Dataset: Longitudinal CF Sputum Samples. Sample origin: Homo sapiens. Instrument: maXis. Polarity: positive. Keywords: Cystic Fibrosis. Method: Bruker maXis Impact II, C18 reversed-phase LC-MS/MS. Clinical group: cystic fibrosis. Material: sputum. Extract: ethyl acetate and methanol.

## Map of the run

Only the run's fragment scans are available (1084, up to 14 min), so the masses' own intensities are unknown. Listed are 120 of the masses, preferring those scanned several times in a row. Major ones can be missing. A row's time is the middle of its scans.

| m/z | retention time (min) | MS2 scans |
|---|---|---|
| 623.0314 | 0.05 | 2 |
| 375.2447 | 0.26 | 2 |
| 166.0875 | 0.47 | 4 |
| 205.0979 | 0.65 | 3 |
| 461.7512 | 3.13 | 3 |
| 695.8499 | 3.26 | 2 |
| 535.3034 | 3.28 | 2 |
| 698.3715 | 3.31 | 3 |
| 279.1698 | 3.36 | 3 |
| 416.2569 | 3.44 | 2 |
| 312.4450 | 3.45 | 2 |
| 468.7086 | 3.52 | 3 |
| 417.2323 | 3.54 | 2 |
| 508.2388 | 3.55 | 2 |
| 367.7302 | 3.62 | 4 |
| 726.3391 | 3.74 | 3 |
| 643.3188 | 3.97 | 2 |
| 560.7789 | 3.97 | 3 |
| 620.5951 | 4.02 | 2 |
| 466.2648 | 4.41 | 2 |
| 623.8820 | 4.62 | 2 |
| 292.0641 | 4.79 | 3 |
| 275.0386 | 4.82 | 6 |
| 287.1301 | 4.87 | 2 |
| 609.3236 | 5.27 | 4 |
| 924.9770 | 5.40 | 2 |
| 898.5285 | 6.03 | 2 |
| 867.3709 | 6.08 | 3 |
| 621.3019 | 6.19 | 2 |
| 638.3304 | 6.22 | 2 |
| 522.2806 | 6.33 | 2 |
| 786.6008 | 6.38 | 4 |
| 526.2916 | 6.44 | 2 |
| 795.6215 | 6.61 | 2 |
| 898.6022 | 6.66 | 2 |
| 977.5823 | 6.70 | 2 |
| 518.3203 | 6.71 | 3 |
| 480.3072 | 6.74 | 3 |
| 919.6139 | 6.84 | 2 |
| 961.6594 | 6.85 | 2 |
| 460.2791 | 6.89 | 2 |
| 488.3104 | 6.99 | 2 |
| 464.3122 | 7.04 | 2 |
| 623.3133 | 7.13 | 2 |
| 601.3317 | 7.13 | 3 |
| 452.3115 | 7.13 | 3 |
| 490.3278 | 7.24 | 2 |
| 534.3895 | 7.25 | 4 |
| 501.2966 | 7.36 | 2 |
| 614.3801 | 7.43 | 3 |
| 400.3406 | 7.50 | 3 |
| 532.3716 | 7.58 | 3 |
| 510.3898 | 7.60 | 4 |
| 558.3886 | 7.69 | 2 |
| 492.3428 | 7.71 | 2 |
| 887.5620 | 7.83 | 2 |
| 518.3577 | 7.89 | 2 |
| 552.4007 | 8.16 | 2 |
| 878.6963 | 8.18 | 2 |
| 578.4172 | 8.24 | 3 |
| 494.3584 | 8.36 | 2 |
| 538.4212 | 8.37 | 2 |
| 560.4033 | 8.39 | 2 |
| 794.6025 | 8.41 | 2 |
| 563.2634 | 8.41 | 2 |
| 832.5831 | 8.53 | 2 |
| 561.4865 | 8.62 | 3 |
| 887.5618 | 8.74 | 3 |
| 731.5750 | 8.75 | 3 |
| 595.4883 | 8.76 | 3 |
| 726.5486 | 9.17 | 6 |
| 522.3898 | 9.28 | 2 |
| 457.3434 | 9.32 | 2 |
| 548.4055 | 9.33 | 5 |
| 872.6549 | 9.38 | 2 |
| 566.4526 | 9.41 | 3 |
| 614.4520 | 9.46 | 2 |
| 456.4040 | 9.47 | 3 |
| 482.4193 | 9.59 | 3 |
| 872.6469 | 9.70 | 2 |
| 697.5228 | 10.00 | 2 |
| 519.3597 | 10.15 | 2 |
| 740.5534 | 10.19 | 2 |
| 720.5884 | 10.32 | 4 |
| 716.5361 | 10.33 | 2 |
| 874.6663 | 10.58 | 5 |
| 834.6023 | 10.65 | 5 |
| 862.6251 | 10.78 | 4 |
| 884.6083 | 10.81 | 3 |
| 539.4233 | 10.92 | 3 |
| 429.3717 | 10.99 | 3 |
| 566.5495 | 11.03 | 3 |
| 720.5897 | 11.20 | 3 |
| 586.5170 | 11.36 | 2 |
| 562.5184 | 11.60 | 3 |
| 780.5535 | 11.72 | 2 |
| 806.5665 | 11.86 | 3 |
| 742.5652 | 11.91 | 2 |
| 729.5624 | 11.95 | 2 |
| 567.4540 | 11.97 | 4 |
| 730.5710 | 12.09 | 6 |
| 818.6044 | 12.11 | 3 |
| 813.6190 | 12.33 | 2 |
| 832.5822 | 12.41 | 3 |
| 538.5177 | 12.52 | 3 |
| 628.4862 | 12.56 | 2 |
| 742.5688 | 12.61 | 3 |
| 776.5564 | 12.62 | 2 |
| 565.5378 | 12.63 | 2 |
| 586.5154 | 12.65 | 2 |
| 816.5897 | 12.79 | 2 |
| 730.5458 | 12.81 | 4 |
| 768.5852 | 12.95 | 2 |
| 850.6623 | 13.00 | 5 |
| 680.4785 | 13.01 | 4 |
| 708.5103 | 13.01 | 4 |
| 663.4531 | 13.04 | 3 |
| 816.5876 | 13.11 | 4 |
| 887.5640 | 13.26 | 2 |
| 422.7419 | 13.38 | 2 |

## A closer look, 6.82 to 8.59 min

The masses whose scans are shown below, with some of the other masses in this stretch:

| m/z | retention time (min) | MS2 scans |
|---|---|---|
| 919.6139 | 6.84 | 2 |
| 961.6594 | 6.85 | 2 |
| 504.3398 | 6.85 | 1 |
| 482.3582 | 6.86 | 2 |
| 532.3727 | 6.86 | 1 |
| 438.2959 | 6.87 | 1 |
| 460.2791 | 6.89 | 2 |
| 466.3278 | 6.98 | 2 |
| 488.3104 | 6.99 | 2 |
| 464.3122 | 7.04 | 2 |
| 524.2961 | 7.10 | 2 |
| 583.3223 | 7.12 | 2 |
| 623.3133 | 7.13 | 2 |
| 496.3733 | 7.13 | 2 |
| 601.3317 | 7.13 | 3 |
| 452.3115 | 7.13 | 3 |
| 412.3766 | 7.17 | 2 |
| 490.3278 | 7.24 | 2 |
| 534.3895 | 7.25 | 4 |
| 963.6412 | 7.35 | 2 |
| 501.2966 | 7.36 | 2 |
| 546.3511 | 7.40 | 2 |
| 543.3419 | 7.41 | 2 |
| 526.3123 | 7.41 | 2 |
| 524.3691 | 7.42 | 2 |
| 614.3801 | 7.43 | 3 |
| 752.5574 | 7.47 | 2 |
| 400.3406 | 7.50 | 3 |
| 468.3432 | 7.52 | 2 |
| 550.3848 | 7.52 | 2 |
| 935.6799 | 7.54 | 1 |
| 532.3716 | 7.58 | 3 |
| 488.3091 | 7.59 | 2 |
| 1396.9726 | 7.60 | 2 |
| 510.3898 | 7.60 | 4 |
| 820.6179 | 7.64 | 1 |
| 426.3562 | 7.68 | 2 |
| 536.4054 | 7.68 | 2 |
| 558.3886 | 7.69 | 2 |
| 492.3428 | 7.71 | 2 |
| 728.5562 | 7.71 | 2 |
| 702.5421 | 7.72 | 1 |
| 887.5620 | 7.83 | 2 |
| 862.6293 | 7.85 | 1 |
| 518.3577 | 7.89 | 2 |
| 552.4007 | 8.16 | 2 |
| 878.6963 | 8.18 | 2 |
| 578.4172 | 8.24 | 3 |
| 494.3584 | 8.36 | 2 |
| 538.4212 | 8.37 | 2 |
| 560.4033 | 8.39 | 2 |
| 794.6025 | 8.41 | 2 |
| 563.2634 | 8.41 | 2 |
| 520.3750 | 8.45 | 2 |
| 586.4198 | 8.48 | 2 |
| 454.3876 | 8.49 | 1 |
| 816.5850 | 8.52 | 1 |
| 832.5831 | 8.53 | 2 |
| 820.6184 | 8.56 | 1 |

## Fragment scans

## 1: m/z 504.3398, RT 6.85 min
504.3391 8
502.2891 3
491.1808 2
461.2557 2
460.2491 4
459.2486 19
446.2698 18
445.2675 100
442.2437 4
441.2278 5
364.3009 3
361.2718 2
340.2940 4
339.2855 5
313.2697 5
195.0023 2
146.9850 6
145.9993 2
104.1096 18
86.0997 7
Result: Peaks explained: 445.2675 C21H43NaO6P+, 146.9850 C4H4O4P+. Ion C24H52NNaO6P+, likely [M+Na]+ of C24H52NO6P; structure open. Estimated probability 0.96.

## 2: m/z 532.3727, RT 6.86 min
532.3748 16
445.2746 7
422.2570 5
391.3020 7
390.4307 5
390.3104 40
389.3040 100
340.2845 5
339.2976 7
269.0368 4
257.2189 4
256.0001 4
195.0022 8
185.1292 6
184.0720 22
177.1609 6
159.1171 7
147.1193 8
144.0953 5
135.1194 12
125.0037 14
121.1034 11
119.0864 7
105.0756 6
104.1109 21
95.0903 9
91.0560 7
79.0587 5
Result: Tentative composition C28H55NO6P+. Estimated probability 0.78. Likely class: Glycerophospholipids. A better scan would help confirm this.

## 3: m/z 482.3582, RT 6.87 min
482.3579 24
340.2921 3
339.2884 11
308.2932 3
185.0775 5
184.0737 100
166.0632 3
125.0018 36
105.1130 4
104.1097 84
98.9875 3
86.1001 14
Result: Elutes with scan 1, and together they fit one molecule, C24H52NO6P, as [M+Na]+ there and [M+H]+ here. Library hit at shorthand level: LPC O-16:0 | C24H52NO6P | [M+H]+. Branching and the place of the chain on the backbone are not determined.

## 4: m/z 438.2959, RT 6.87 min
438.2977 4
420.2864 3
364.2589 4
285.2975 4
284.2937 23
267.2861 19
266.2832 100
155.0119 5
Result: Losses: H2O (water) to 420.2864, C3H6O2 (methyl acetate or propionic acid) to 364.2589. Lipid LPE O-16:1 (C21H44NO6P, [M+H]+), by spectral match. The chain is known only by its carbons and double bonds.

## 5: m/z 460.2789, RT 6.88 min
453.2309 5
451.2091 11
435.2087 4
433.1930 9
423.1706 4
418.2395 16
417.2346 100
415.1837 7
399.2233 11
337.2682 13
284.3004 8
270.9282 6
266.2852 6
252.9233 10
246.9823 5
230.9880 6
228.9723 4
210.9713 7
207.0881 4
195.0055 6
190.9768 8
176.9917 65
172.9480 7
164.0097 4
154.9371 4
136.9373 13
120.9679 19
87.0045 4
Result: Comes out with scan 4, and the two masses fit one molecule, C21H44NO6P, as [M+H]+ there and [M+Na]+ here. Assigned product ions: 417.2346 C19H39NaO6P+, 176.9917 C3H7NaO5P+. A weak lead: LPE O-16:1, C21H44NO6P, [M+Na]+. Estimated probability 0.58.

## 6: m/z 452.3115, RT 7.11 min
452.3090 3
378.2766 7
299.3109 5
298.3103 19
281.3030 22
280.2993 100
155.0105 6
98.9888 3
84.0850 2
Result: Assigned product ions: 378.2766 C19H41NO4P+, 298.3103 C19H40NO+, 280.2993 C19H38N+, 155.0105 C3H8O5P+. Lipid LPE O-17:1 (C22H46NO6P, [M+H]+); chains and positions are not fixed. Estimated probability 0.90.

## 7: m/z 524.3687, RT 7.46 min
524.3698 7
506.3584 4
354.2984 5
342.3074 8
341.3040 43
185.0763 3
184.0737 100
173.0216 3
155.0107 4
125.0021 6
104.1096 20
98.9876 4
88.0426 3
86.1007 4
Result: Fragments: 506.3584 C26H53NO6P+, 341.3040 C21H41O3+. Tentative: LPC 18:0 (C26H54NO7P, [M+H]+). Class: lysophosphatidylcholine.

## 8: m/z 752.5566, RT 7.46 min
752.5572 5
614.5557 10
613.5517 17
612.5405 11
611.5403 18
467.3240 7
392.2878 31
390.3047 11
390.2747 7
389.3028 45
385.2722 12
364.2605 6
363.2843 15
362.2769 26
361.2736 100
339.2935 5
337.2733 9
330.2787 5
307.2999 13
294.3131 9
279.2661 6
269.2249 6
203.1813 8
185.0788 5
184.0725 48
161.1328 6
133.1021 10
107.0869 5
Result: Assigned product ions: 389.3028 C25H41O3+, 361.2736 C23H37O3+. Ion formula C43H79NO7P+; adduct and structure open. Estimated probability 0.99. Likely class: Glycerophospholipids.

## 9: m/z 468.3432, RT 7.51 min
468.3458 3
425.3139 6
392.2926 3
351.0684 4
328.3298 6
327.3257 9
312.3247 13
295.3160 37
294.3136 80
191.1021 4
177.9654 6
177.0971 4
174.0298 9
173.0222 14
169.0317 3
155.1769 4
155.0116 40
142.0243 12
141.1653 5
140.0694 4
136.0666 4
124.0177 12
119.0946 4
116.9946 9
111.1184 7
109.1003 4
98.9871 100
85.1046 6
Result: Fragment formulas: 312.3247 C20H42NO+, 294.3136 C20H40N+. Probably LPE O-18:0, C23H50NO6P, as [M+H]+. Estimated probability 0.80.

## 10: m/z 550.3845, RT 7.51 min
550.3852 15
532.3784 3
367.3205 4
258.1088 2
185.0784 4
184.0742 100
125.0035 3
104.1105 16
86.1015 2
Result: Lipid LPC 20:1 (C28H56NO7P, [M+H]+); chains and positions are not fixed. Estimated probability 1.00.

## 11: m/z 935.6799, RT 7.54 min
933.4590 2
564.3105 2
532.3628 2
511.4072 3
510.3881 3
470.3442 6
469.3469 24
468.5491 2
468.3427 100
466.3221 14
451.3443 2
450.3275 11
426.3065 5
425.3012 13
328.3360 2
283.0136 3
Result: Comes out with scan 9, and the two masses fit one molecule, C23H50NO6P, as [M+H]+ there and [2M+H]+ here. That would make the ion C46H101N2O12P2+.

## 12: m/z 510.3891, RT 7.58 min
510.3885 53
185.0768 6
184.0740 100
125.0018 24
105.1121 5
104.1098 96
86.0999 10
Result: LPC O-18:0, C26H56NO6P, [M+H]+ (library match). The spectrum gives chain length, not branching or attachment site.

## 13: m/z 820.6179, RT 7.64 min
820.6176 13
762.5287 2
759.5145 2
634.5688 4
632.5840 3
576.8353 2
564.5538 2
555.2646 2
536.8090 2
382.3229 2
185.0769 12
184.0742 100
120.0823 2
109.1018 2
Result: ether phosphatidylcholine; PC O-40:6; C48H86NO7P; [M+H]+. Sum composition; the individual chains are not resolved.

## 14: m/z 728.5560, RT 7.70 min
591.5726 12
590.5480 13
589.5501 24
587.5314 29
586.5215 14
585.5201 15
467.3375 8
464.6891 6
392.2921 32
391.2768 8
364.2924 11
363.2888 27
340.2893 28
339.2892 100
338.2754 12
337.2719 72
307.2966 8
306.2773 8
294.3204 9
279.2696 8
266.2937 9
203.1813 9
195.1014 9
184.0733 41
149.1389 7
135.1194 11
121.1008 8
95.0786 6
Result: Assigned ions: 363.2888 C23H39O3+, 339.2892 C21H39O3+, 337.2719 C21H37O3+. Ion formula C41H79NO7P+; adduct and structure open. Estimated probability 0.98. Likely class: Glycerophospholipids.

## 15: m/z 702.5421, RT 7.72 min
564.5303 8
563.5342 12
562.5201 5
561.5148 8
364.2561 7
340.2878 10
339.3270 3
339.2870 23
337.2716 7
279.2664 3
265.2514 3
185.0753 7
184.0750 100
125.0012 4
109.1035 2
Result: Fragment formulas: 339.2870 C21H39O3+, 337.2716 C21H37O3+. Ion formula C39H77NO7P+; adduct and structure open. Estimated probability 0.96. Likely class: Glycerophospholipids.

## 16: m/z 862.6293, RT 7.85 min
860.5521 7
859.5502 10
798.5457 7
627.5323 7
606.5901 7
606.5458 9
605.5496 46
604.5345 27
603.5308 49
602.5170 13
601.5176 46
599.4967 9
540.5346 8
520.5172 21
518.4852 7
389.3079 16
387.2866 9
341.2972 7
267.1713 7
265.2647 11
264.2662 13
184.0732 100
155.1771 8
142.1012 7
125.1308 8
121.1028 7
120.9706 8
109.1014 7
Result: Assigned product ions: 605.5496 C39H73O4+, 603.5308 C39H71O4+, 601.5176 C39H69O4+, 264.2662 C18H34N+. phosphatidylcholine; PC 42:6; C50H88NO8P; [M+H]+. Sum composition; the individual chains are not resolved.

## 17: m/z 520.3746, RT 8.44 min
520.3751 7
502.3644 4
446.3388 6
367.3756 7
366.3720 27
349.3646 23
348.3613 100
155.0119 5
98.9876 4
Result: Peaks explained: 446.3388 C24H49NO4P+, 366.3720 C24H48NO+, 348.3613 C24H46N+. Probably LPE O-22:2, C27H54NO6P, as [M+H]+. Estimated probability 0.89.

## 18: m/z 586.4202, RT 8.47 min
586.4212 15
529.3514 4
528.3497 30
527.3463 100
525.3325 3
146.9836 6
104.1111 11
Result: Assigned product ions: 527.3463 C27H53NaO6P+, 146.9836 C4H4O4P+. Probably LPC O-22:1, C30H62NO6P, as [M+Na]+. Estimated probability 0.79.

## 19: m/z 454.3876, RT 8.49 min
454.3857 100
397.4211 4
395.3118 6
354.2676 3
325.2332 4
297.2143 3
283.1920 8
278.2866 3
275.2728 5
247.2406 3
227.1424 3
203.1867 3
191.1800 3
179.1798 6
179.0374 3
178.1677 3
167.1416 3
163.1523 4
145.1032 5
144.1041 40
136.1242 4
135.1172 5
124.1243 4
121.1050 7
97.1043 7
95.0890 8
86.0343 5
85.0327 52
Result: Peaks explained: 395.3118 C24H43O4+, 283.1920 C16H27O4+, 179.1798 C13H23+. Tentative composition C27H52NO4+.

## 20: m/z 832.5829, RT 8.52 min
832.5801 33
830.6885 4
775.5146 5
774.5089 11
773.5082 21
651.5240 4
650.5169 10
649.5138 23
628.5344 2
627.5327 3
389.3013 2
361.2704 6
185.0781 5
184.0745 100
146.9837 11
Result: Assigned ions: 773.5082 C43H75NaO8P+, 146.9837 C4H4O4P+. Tentative composition C46H84NNaO8P+. Estimated probability 0.61. Likely class: Glycerophospholipids.

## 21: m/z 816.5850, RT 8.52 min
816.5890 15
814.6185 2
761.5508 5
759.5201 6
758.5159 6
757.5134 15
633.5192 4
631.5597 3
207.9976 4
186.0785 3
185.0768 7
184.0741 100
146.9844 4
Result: Assigned product ions: 757.5134 C43H75NaO7P+, 146.9844 C4H4O4P+. Tentative composition C46H84NNaO7P+. Estimated probability 0.85. Likely class: Glycerophospholipids.

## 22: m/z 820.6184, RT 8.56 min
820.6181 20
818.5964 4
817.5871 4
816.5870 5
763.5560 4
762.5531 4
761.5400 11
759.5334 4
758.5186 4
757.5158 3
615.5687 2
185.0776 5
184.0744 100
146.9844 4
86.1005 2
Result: A weak lead: PC O-40:6, C48H86NO7P, [M+H]+. A better scan would help confirm this. Estimated probability 0.67.

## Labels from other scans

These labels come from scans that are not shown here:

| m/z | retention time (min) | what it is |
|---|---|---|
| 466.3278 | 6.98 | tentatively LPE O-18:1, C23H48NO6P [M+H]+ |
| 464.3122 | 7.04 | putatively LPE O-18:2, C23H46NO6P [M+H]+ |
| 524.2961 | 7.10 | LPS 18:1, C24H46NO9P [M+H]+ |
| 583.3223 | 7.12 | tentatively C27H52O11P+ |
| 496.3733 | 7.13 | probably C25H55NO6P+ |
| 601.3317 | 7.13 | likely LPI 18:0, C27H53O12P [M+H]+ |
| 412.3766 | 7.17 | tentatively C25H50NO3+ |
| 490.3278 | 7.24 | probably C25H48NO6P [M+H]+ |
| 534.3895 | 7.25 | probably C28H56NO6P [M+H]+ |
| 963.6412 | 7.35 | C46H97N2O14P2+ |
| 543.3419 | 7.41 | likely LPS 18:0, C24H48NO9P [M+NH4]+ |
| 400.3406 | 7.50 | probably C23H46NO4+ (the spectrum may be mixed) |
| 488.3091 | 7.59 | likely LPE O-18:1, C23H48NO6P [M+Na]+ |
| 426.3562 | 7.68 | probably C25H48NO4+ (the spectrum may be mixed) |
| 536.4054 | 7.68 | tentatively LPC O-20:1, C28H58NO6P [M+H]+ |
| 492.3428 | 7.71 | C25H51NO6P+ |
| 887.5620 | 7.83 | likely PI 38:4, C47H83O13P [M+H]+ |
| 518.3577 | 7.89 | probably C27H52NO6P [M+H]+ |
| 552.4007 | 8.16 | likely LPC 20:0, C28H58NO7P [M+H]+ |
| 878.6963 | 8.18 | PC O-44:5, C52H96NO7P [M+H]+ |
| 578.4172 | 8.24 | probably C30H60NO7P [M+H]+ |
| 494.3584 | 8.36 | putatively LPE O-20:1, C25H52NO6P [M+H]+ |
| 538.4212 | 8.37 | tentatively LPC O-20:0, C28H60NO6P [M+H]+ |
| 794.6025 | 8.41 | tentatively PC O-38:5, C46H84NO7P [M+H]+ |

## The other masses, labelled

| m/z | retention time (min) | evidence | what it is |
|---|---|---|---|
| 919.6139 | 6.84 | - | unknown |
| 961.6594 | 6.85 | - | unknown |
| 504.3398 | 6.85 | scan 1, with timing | probably [M+Na]+ of the molecule that gives 482.3582 (putatively LPC O-16:0) |
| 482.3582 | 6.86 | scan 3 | putatively LPC O-16:0, C24H52NO6P [M+H]+ |
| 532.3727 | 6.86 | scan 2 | tentatively C28H55NO6P+ |
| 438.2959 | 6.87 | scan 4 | putatively LPE O-16:1, C21H44NO6P [M+H]+ |
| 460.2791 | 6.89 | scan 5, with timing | probably [M+Na]+ of the molecule that gives 438.2959 (putatively LPE O-16:1) |
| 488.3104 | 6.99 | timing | probably [M+Na]+ of the molecule that gives 466.3278 (tentatively LPE O-18:1) |
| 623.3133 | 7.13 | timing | probably [M+Na]+ of the molecule that gives 601.3317 (likely LPI 18:0) |
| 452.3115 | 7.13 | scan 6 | LPE O-17:1, C22H46NO6P [M+H]+ |
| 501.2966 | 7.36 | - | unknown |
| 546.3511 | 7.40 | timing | probably [M+Na]+ of the molecule that gives 524.3691 (tentatively LPC 18:0 or an isomer) |
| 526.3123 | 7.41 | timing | probably [M+H]+ of the molecule that gives 543.3419 (likely LPS 18:0) |
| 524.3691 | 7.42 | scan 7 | tentatively LPC 18:0 or an isomer, C26H54NO7P [M+H]+ |
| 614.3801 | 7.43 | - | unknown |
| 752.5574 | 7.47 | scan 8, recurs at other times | C43H79NO7P+ (perhaps background, or a peak's tail) |
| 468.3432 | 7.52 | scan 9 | likely LPE O-18:0, C23H50NO6P [M+H]+ |
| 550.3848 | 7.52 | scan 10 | LPC 20:1, C28H56NO7P [M+H]+ |
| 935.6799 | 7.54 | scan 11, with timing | probably [2M+H]+ of the molecule that gives 468.3432 (likely LPE O-18:0) |
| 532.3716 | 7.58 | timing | probably [M+Na]+ of the molecule that gives 510.3898 (putatively LPC O-18:0) |
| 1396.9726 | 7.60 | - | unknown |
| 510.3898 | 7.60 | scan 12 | putatively LPC O-18:0, C26H56NO6P [M+H]+ |
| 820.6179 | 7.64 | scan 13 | PC O-40:6, C48H86NO7P [M+H]+ |
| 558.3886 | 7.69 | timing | probably [M+Na]+ of the molecule that gives 536.4054 (tentatively LPC O-20:1) |
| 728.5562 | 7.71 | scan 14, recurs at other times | C41H79NO7P+ (perhaps background, or a peak's tail) |
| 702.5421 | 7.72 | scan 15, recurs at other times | C39H77NO7P+ (perhaps background, or a peak's tail) |
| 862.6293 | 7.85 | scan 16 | PC 42:6, C50H88NO8P [M+H]+ |
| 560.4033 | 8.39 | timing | probably [M+Na]+ of the molecule that gives 538.4212 (tentatively LPC O-20:0) |
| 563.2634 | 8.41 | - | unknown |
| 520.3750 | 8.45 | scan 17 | likely LPE O-22:2, C27H54NO6P [M+H]+ |
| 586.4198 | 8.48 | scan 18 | likely LPC O-22:1, C30H62NO6P [M+Na]+ |
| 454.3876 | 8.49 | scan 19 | tentatively C27H52NO4+ |
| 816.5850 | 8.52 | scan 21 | tentatively C46H84NNaO7P+ |
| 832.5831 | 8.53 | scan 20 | tentatively C46H84NNaO8P+ |
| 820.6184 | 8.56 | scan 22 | tentatively PC O-40:6, C48H86NO7P [M+H]+ |

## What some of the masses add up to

- At 6.86 min, 2 masses probably come from one molecule, putatively LPC O-16:0 (C24H52NO6P): 482.3582 [M+H]+ and 504.3398 [M+Na]+.
- At 6.87 min, 2 masses probably come from one molecule, putatively LPE O-16:1 (C21H44NO6P): 438.2959 [M+H]+ and 460.2791 [M+Na]+.
- At 6.98 min, 2 masses probably come from one molecule, tentatively LPE O-18:1 (C23H48NO6P): 466.3278 [M+H]+ and 488.3104 [M+Na]+.
- At 7.13 min, 2 masses probably come from one molecule, likely LPI 18:0 (C27H53O12P): 601.3317 [M+H]+ and 623.3133 [M+Na]+.
- At 7.41 min, 2 masses probably come from one molecule, likely LPS 18:0 (C24H48NO9P): 543.3419 [M+NH4]+ and 526.3123 [M+H]+.
- At 7.42 min, 2 masses probably come from one molecule, tentatively LPC 18:0 or an isomer (C26H54NO7P): 524.3691 [M+H]+ and 546.3511 [M+Na]+.
- At 7.52 min, 2 masses probably come from one molecule, likely LPE O-18:0 (C23H50NO6P): 468.3432 [M+H]+ and 935.6799 [2M+H]+.
- At 7.60 min, 2 masses probably come from one molecule, putatively LPC O-18:0 (C26H56NO6P): 510.3898 [M+H]+ and 532.3716 [M+Na]+.
- At 7.68 min, 2 masses probably come from one molecule, tentatively LPC O-20:1 (C28H58NO6P): 536.4054 [M+H]+ and 558.3886 [M+Na]+.
- At 8.37 min, 2 masses probably come from one molecule, tentatively LPC O-20:0 (C28H60NO6P): 538.4212 [M+H]+ and 560.4033 [M+Na]+.